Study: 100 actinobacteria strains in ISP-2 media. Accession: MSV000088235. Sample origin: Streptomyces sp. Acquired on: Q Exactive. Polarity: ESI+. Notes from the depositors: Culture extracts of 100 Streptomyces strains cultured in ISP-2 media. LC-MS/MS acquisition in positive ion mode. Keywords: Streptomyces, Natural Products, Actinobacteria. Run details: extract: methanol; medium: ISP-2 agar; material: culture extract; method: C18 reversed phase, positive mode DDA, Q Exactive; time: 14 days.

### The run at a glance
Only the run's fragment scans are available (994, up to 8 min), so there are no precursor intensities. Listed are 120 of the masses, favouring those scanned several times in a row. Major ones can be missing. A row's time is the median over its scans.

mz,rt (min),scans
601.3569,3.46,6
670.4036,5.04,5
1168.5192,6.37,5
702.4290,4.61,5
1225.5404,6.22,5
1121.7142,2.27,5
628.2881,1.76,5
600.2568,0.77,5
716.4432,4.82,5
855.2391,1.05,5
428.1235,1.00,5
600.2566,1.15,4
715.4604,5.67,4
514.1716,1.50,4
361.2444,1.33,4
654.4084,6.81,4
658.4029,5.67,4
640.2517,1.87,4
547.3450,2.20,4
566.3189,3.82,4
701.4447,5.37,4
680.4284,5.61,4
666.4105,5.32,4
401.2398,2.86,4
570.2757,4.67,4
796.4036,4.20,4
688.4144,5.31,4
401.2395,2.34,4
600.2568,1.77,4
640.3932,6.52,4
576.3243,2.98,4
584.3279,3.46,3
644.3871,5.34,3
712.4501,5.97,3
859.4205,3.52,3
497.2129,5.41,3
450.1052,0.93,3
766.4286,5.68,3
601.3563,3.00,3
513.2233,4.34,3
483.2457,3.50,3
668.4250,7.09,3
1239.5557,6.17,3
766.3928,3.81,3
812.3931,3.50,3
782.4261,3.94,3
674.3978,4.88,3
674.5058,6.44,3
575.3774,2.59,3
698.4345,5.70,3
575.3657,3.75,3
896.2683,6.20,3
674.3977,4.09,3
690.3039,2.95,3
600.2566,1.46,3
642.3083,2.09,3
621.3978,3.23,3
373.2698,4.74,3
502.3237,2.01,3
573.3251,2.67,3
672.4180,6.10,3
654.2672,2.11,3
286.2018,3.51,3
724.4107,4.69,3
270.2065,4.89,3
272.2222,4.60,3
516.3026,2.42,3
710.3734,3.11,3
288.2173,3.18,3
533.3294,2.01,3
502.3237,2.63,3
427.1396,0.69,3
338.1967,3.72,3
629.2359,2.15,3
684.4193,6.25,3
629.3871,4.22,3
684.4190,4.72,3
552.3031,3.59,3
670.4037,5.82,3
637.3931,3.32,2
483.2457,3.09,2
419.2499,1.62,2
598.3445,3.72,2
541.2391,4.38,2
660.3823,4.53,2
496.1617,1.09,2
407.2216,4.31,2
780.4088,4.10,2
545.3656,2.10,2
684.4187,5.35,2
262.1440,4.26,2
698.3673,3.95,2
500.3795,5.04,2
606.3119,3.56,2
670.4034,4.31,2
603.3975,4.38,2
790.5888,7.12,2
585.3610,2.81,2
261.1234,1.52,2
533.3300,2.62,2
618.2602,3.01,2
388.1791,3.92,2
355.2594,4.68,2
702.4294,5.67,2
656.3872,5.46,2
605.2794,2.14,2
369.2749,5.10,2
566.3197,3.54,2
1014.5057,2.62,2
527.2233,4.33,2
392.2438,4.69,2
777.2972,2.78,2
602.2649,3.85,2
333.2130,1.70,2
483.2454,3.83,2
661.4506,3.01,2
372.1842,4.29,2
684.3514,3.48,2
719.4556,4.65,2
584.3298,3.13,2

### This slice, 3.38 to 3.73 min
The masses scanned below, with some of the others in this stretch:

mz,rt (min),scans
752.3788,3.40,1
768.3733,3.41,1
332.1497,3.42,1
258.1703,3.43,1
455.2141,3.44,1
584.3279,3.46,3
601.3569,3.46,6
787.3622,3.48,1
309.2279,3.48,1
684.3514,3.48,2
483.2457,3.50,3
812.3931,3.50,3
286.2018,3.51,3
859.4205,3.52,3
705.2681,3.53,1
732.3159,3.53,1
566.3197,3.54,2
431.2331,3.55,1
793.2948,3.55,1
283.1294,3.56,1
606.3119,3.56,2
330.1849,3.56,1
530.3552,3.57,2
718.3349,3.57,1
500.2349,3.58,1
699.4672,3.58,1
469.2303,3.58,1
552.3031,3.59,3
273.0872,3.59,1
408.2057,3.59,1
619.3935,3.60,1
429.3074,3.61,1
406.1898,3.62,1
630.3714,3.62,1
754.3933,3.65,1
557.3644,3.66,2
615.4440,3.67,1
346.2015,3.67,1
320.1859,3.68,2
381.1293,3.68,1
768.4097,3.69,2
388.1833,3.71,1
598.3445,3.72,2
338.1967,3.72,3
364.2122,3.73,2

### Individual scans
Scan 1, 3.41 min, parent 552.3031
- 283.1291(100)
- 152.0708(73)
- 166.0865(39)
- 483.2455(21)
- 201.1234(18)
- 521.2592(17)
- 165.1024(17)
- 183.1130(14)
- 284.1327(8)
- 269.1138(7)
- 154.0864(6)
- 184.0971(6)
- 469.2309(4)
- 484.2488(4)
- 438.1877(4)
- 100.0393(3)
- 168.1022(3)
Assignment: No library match. Candidate ion formulas, none certain: C26H42N5O8+ 0.24. Fragments with one fitting formula: 166.0865 C9H12NO2+, 165.1024 C9H13N2O+, 154.0864 C8H12NO2+, 152.0708 C8H10NO2+.

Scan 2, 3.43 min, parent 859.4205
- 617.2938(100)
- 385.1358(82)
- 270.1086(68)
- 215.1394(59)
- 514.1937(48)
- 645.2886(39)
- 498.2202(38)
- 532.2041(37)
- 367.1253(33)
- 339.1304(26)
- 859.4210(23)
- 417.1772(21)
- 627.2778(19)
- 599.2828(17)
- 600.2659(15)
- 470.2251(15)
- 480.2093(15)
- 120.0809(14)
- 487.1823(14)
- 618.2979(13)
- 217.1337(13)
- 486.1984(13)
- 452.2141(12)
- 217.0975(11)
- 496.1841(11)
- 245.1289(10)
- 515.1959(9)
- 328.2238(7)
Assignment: Tentative composition C40H59N8O13+.
Annotated peaks: 120.0809: C8H10N+ | 215.1394: C10H19N2O3+ | 217.0975: C12H13N2O2+ | 217.1337: C13H17N2O+ | 245.1289: C14H17N2O2+ | 270.1086: C11H16N3O5+ | 645.2886: C30H41N6O10+ | 859.4210: precursor

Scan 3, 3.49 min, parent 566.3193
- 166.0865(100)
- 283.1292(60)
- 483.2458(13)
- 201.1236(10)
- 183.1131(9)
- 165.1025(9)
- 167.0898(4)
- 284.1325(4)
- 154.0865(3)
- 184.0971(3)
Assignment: Tentative composition C27H44N5O8+. This ion alone may not settle the call.
Annotated peaks: 165.1025: C9H13N2O+ | 166.0865: C9H12NO2+ | 183.1131: C9H15N2O2+ | 283.1292: C13H19N2O5+ | 483.2458: C22H35N4O8+

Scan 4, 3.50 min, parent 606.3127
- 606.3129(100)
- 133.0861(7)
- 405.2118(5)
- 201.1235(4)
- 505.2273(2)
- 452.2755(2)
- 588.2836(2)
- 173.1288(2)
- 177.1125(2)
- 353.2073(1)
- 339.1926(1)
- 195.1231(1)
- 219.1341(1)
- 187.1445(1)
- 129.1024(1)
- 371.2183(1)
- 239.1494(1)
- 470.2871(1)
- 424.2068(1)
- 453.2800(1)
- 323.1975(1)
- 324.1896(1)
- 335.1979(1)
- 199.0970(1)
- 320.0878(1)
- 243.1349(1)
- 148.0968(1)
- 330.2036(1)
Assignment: Tentative composition C27H45N5NaO9+. This ion alone may not settle the call.
Annotated peaks: 129.1024: C6H13N2O+ | 133.0861: C6H13O3+ | 148.0968: C6H14NO3+ | 173.1288: C8H17N2O2+ | 177.1125: C8H17O4+ | 187.1445: C9H19N2O2+ | 195.1231: C8H19O5+ | 219.1341: C9H19N2O4+ | 239.1494: C10H23O6+ | 320.0878: C14H14N3O6+ | 324.1896: C14H27N3NaO4+ | 353.2073: C18H29N2O5+ | 452.2755: C23H38N3O6+ | 505.2273: C22H34N4NaO8+ | 606.3129: precursor

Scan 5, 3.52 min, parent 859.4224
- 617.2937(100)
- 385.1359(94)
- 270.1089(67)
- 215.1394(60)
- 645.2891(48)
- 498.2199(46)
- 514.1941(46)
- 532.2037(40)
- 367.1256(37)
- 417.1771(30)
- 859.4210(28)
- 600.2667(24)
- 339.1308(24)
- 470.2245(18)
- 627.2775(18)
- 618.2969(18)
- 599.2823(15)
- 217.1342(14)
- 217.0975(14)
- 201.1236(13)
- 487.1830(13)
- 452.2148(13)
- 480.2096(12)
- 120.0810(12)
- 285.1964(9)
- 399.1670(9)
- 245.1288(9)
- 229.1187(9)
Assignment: Tentative composition C40H59N8O13+.
Annotated peaks: 120.0810: C8H10N+ | 215.1394: C10H19N2O3+ | 217.0975: C12H13N2O2+ | 217.1342: C13H17N2O+ | 229.1187: C10H17N2O4+ | 245.1288: C14H17N2O2+ | 270.1089: C11H16N3O5+ | 285.1964: C18H25N2O+ | 452.2148: C20H30N5O7+ | 480.2096: C21H30N5O8+ | 514.1941: C24H28N5O8+ | 859.4210: precursor

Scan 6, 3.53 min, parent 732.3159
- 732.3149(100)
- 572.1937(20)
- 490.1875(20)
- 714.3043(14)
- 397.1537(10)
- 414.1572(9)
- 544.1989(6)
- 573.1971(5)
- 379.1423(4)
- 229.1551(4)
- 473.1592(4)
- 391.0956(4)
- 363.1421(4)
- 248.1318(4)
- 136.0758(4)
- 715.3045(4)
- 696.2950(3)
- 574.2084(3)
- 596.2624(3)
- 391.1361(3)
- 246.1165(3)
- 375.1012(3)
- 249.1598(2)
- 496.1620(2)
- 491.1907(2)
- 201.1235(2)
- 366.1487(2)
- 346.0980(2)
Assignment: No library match. No confident formula. Losses from the precursor: H2O to 714.3043, 2 H2O to 696.2950. Fragments with one fitting formula: 136.0758 C8H10NO+. Often a marker: 136.0758 (tyrosine immonium); isomers are possible.

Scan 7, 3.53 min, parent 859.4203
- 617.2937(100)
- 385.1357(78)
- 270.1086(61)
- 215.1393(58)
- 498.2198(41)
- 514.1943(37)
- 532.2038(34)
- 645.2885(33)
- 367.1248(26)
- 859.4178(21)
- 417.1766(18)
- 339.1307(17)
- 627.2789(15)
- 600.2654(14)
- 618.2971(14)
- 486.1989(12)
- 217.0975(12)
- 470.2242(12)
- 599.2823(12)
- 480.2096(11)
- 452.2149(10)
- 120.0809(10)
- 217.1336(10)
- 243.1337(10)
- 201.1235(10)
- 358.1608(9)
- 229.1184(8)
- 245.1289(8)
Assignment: Tentative composition C40H59N8O13+.
Annotated peaks: 120.0809: C8H10N+ | 215.1393: C10H19N2O3+ | 217.0975: C12H13N2O2+ | 217.1336: C13H17N2O+ | 229.1184: C10H17N2O4+ | 243.1337: C11H19N2O4+ | 245.1289: C14H17N2O2+ | 270.1086: C11H16N3O5+ | 358.1608: C15H24N3O7+ | 452.2149: C20H30N5O7+ | 480.2096: C21H30N5O8+ | 514.1943: C24H28N5O8+ | 645.2885: C30H41N6O10+ | 859.4178: precursor

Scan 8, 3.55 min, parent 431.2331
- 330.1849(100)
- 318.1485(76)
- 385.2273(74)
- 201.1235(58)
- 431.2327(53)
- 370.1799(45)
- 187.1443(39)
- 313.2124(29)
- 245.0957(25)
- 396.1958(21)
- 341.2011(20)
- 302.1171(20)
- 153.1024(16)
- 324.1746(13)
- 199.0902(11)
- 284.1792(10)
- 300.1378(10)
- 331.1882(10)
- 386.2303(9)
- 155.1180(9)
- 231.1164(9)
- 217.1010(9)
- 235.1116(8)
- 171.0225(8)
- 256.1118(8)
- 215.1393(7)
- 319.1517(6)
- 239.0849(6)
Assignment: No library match. Candidate ion formulas, none certain: C19H35N4O5S+ 0.28. Losses from the precursor: H2O + NH3 to 396.1958, CH2O2 to 385.2273. Fragments with one fitting formula: 155.1180 C8H15N2O+, 153.1024 C8H13N2O+.

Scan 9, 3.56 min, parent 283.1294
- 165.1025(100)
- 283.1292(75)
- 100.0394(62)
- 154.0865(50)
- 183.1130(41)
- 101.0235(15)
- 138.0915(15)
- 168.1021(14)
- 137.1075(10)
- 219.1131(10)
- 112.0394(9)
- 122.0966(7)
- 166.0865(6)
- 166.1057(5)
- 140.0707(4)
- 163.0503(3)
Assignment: Ion formula C13H19N2O5+; adduct and structure open.
Annotated peaks: 100.0394: C4H6NO2+ | 101.0235: C4H5O3+ | 112.0394: C5H6NO2+ | 122.0966: C8H12N+ | 137.1075: C8H13N2+ | 138.0915: C8H12NO+ | 140.0707: C7H10NO2+ | 154.0865: C8H12NO2+ | 165.1025: C9H13N2O+ | 166.0865: C9H12NO2+ | 168.1021: C9H14NO2+ | 183.1130: C9H15N2O2+ | 219.1131: C12H15N2O2+ | 283.1292: precursor

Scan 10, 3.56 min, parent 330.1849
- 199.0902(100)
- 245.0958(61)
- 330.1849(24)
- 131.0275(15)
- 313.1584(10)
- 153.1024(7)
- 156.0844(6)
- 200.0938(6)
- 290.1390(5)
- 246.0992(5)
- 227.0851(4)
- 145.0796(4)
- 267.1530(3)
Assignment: Tentative composition C15H28N3O3S+.
Annotated peaks: 131.0275: C4H7N2OS+ | 153.1024: C8H13N2O+ | 156.0844: C8H14NS+ | 199.0902: C9H15N2OS+ | 245.0958: C10H17N2O3S+ | 313.1584: C15H25N2O3S+ | 330.1849: precursor

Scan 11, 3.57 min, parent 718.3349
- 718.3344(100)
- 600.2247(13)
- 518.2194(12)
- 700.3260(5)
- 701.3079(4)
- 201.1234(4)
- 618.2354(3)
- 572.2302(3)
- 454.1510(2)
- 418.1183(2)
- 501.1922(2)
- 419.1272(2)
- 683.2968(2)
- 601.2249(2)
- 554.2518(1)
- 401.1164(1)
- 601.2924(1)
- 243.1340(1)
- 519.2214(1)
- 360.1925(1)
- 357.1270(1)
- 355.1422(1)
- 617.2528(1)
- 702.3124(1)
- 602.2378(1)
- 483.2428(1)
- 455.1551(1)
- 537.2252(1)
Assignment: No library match. No confident formula. Losses from the precursor: NH3 to 701.3079, H2O to 700.3260, H2O + NH3 to 683.2968.

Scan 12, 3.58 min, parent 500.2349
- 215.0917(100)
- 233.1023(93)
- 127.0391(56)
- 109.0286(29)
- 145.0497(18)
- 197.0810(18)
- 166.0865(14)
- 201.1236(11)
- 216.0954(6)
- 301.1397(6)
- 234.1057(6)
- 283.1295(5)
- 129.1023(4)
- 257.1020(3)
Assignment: Tentative composition C20H38NO13+.
Annotated peaks: 109.0286: C6H5O2+ | 127.0391: C6H7O3+ | 145.0497: C6H9O4+ | 166.0865: C9H12NO2+ | 197.0810: C10H13O4+ | 215.0917: C10H15O5+ | 233.1023: C10H17O6+

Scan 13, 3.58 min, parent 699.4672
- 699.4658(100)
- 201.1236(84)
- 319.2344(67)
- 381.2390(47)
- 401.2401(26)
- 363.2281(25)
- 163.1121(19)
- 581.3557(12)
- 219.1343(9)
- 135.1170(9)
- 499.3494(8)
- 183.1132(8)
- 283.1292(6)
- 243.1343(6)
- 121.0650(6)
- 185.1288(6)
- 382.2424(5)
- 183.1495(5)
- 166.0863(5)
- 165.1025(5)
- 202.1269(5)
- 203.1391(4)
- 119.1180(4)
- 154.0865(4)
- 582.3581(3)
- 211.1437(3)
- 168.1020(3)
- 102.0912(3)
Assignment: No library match. No confident formula. Fragments with one fitting formula: 165.1025 C9H13N2O+, 163.1121 C11H15O+, 135.1170 C10H15+, 121.0650 C8H9O+, 119.1180 C5H15N2O+.

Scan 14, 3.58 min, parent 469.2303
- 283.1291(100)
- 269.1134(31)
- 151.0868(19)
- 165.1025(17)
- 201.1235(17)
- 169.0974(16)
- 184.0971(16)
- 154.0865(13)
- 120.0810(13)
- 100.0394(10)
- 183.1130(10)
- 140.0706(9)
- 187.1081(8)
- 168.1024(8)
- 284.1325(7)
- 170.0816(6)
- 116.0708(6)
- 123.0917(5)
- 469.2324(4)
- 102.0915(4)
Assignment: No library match. No confident formula. Fragments with one fitting formula: 170.0816 C8H12NO3+, 169.0974 C8H13N2O2+, 168.1024 C9H14NO2+, 165.1025 C9H13N2O+, 154.0865 C8H12NO2+, 151.0868 C8H11N2O+, 140.0706 C7H10NO2+, 120.0810 C8H10N+, 116.0708 C5H10NO2+, 100.0394 C4H6NO2+.

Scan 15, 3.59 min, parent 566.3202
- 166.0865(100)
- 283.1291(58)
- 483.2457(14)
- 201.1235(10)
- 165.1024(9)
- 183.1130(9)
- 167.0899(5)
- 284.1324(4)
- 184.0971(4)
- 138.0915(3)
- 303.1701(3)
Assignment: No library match. Candidate ion formulas, none certain: C25H49N3O9P+ 0.72. If C25H49N3O9P+: peaks explained: 483.2457 C20H40N2O9P+, 283.1291 C13H19N2O5+, 183.1130 C9H15N2O2+, 166.0865 C9H12NO2+, 165.1024 C9H13N2O+.

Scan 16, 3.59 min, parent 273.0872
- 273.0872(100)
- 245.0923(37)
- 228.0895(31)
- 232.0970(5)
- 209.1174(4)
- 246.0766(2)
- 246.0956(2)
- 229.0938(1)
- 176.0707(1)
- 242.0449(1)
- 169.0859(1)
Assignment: Likely formula C14H12N2O4 ([M+H]+, ion C14H13N2O4+).
Annotated peaks: 228.0895: C13H12N2O2+• | 245.0923: C13H13N2O3+ | 246.0766: C13H12NO4+ | 273.0872: precursor
Structure candidates for C14H12N2O4 [M+H]+, most likely first: 0.35 O=C(O)Cc1ccc(-c2ccc(CC(=O)O)cn2)nc1 | 0.65 none of these

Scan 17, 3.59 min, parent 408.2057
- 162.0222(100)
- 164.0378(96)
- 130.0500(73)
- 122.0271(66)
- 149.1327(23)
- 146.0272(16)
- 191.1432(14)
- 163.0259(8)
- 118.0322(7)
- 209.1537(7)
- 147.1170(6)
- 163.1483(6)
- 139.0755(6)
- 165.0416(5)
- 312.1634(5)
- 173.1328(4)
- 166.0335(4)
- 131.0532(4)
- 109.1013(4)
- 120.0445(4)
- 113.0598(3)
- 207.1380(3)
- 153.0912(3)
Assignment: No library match. Candidate ion formulas, none certain: C18H34NO7S+ 0.43. Fragments with one fitting formula: 163.1483 C12H19+, 149.1327 C11H17+, 147.1170 C11H15+, 139.0755 C8H11O2+, 130.0500 C5H8NO3+.

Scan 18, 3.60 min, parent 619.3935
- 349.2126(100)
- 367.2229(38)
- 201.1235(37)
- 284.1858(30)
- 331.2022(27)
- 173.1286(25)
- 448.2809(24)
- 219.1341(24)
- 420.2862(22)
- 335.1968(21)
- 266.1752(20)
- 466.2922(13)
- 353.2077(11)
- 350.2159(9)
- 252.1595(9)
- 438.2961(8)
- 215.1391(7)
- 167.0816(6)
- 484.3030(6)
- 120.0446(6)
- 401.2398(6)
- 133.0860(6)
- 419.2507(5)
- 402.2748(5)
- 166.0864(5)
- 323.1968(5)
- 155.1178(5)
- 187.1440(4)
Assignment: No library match. No confident formula. Fragments with one fitting formula: 173.1286 C8H17N2O2+, 167.0816 C8H11N2O2+, 133.0860 C6H13O3+.

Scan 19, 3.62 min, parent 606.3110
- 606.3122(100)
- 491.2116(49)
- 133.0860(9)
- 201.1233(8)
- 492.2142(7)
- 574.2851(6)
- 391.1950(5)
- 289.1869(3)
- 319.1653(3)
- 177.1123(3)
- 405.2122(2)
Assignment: Ion formula C27H45N5NaO9+; adduct and structure open. This ion alone may not settle the call.
Annotated peaks: 133.0860: C6H13O3+ | 177.1123: C8H17O4+ | 289.1869: C12H25N4O4+ | 319.1653: C17H23N2O4+ | 491.2116: C21H32N4NaO8+ | 574.2851: C26H41N5NaO8+ | 606.3122: precursor

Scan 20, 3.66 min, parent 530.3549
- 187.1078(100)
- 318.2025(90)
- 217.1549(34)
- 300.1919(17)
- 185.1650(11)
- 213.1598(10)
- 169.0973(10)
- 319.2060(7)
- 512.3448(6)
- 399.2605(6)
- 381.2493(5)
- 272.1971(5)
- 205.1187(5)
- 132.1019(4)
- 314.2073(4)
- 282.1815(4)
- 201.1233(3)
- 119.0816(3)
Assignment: Likely formula C25H47N5O7 ([M+H]+, ion C25H48N5O7+). Likely class: Carboxylic acids and derivatives.
Annotated peaks: 132.1019: C6H14NO2+ | 169.0973: C8H13N2O2+ | 185.1650: C10H21N2O+ | 187.1078: C8H15N2O3+ | 205.1187: C8H17N2O4+ | 213.1598: C11H21N2O2+ | 217.1549: C10H21N2O3+ | 272.1971: C13H26N3O3+ | 300.1919: C14H26N3O4+ | 318.2025: C14H28N3O5+ | 381.2493: C19H33N4O4+ | 399.2605: C19H35N4O5+ | 512.3448: C25H46N5O6+

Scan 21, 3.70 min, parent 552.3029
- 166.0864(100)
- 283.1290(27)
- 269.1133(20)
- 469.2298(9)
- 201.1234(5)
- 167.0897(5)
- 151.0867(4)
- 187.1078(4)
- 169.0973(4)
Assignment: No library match. No confident formula. Fragments with one fitting formula: 166.0864 C9H12NO2+.

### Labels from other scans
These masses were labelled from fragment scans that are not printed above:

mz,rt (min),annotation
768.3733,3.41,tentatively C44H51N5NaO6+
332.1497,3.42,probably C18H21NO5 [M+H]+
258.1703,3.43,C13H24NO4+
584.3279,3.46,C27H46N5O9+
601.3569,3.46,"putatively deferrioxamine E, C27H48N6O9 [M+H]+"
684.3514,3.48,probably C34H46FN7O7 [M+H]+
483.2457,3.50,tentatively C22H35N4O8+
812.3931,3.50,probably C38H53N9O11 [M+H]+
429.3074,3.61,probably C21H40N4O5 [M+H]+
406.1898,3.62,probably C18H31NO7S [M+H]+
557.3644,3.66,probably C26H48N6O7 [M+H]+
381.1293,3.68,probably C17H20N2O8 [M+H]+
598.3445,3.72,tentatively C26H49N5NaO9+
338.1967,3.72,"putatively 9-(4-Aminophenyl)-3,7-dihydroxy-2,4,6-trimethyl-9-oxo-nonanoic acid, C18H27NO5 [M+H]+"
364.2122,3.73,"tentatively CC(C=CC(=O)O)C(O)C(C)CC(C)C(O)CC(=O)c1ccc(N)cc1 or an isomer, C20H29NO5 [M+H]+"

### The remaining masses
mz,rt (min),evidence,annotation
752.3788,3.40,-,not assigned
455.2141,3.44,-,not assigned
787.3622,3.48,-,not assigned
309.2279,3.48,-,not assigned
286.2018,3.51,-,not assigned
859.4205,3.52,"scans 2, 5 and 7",tentatively C40H59N8O13+
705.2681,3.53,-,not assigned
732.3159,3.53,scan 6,not assigned
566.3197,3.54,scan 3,tentatively C27H44N5O8+
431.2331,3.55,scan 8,not assigned
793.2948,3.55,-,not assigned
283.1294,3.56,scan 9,C13H19N2O5+
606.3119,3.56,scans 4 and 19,tentatively C27H45N5NaO9+
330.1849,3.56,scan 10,tentatively C15H28N3O3S+
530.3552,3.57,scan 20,probably C25H47N5O7 [M+H]+
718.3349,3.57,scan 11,not assigned
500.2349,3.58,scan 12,tentatively C20H38NO13+
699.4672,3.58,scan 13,not assigned
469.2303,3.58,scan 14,not assigned
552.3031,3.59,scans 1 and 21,not assigned
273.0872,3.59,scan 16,probably C14H12N2O4 [M+H]+
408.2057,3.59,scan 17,not assigned
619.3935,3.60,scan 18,not assigned
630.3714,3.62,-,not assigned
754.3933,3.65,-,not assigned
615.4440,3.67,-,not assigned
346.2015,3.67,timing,probably [M+H-H2O]+ of the molecule that gives 364.2122 (C20H29NO5)
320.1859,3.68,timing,probably [M+H-H2O]+ of the molecule that gives 338.1967 (C18H27NO5)
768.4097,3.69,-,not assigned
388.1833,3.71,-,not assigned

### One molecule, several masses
- At 3.72 min, 2 masses probably come from one molecule, putatively 9-(4-Aminophenyl)-3,7-dihydroxy-2,4,6-trimethyl-9-oxo-nonanoic acid (C18H27NO5): 338.1967 [M+H]+ and 320.1859 [M+H-H2O]+.
- At 3.73 min, 2 masses probably come from one molecule, tentatively CC(C=CC(=O)O)C(O)C(C)CC(C)C(O)CC(=O)c1ccc(N)cc1 or an isomer (C20H29NO5): 364.2122 [M+H]+ and 346.2015 [M+H-H2O]+.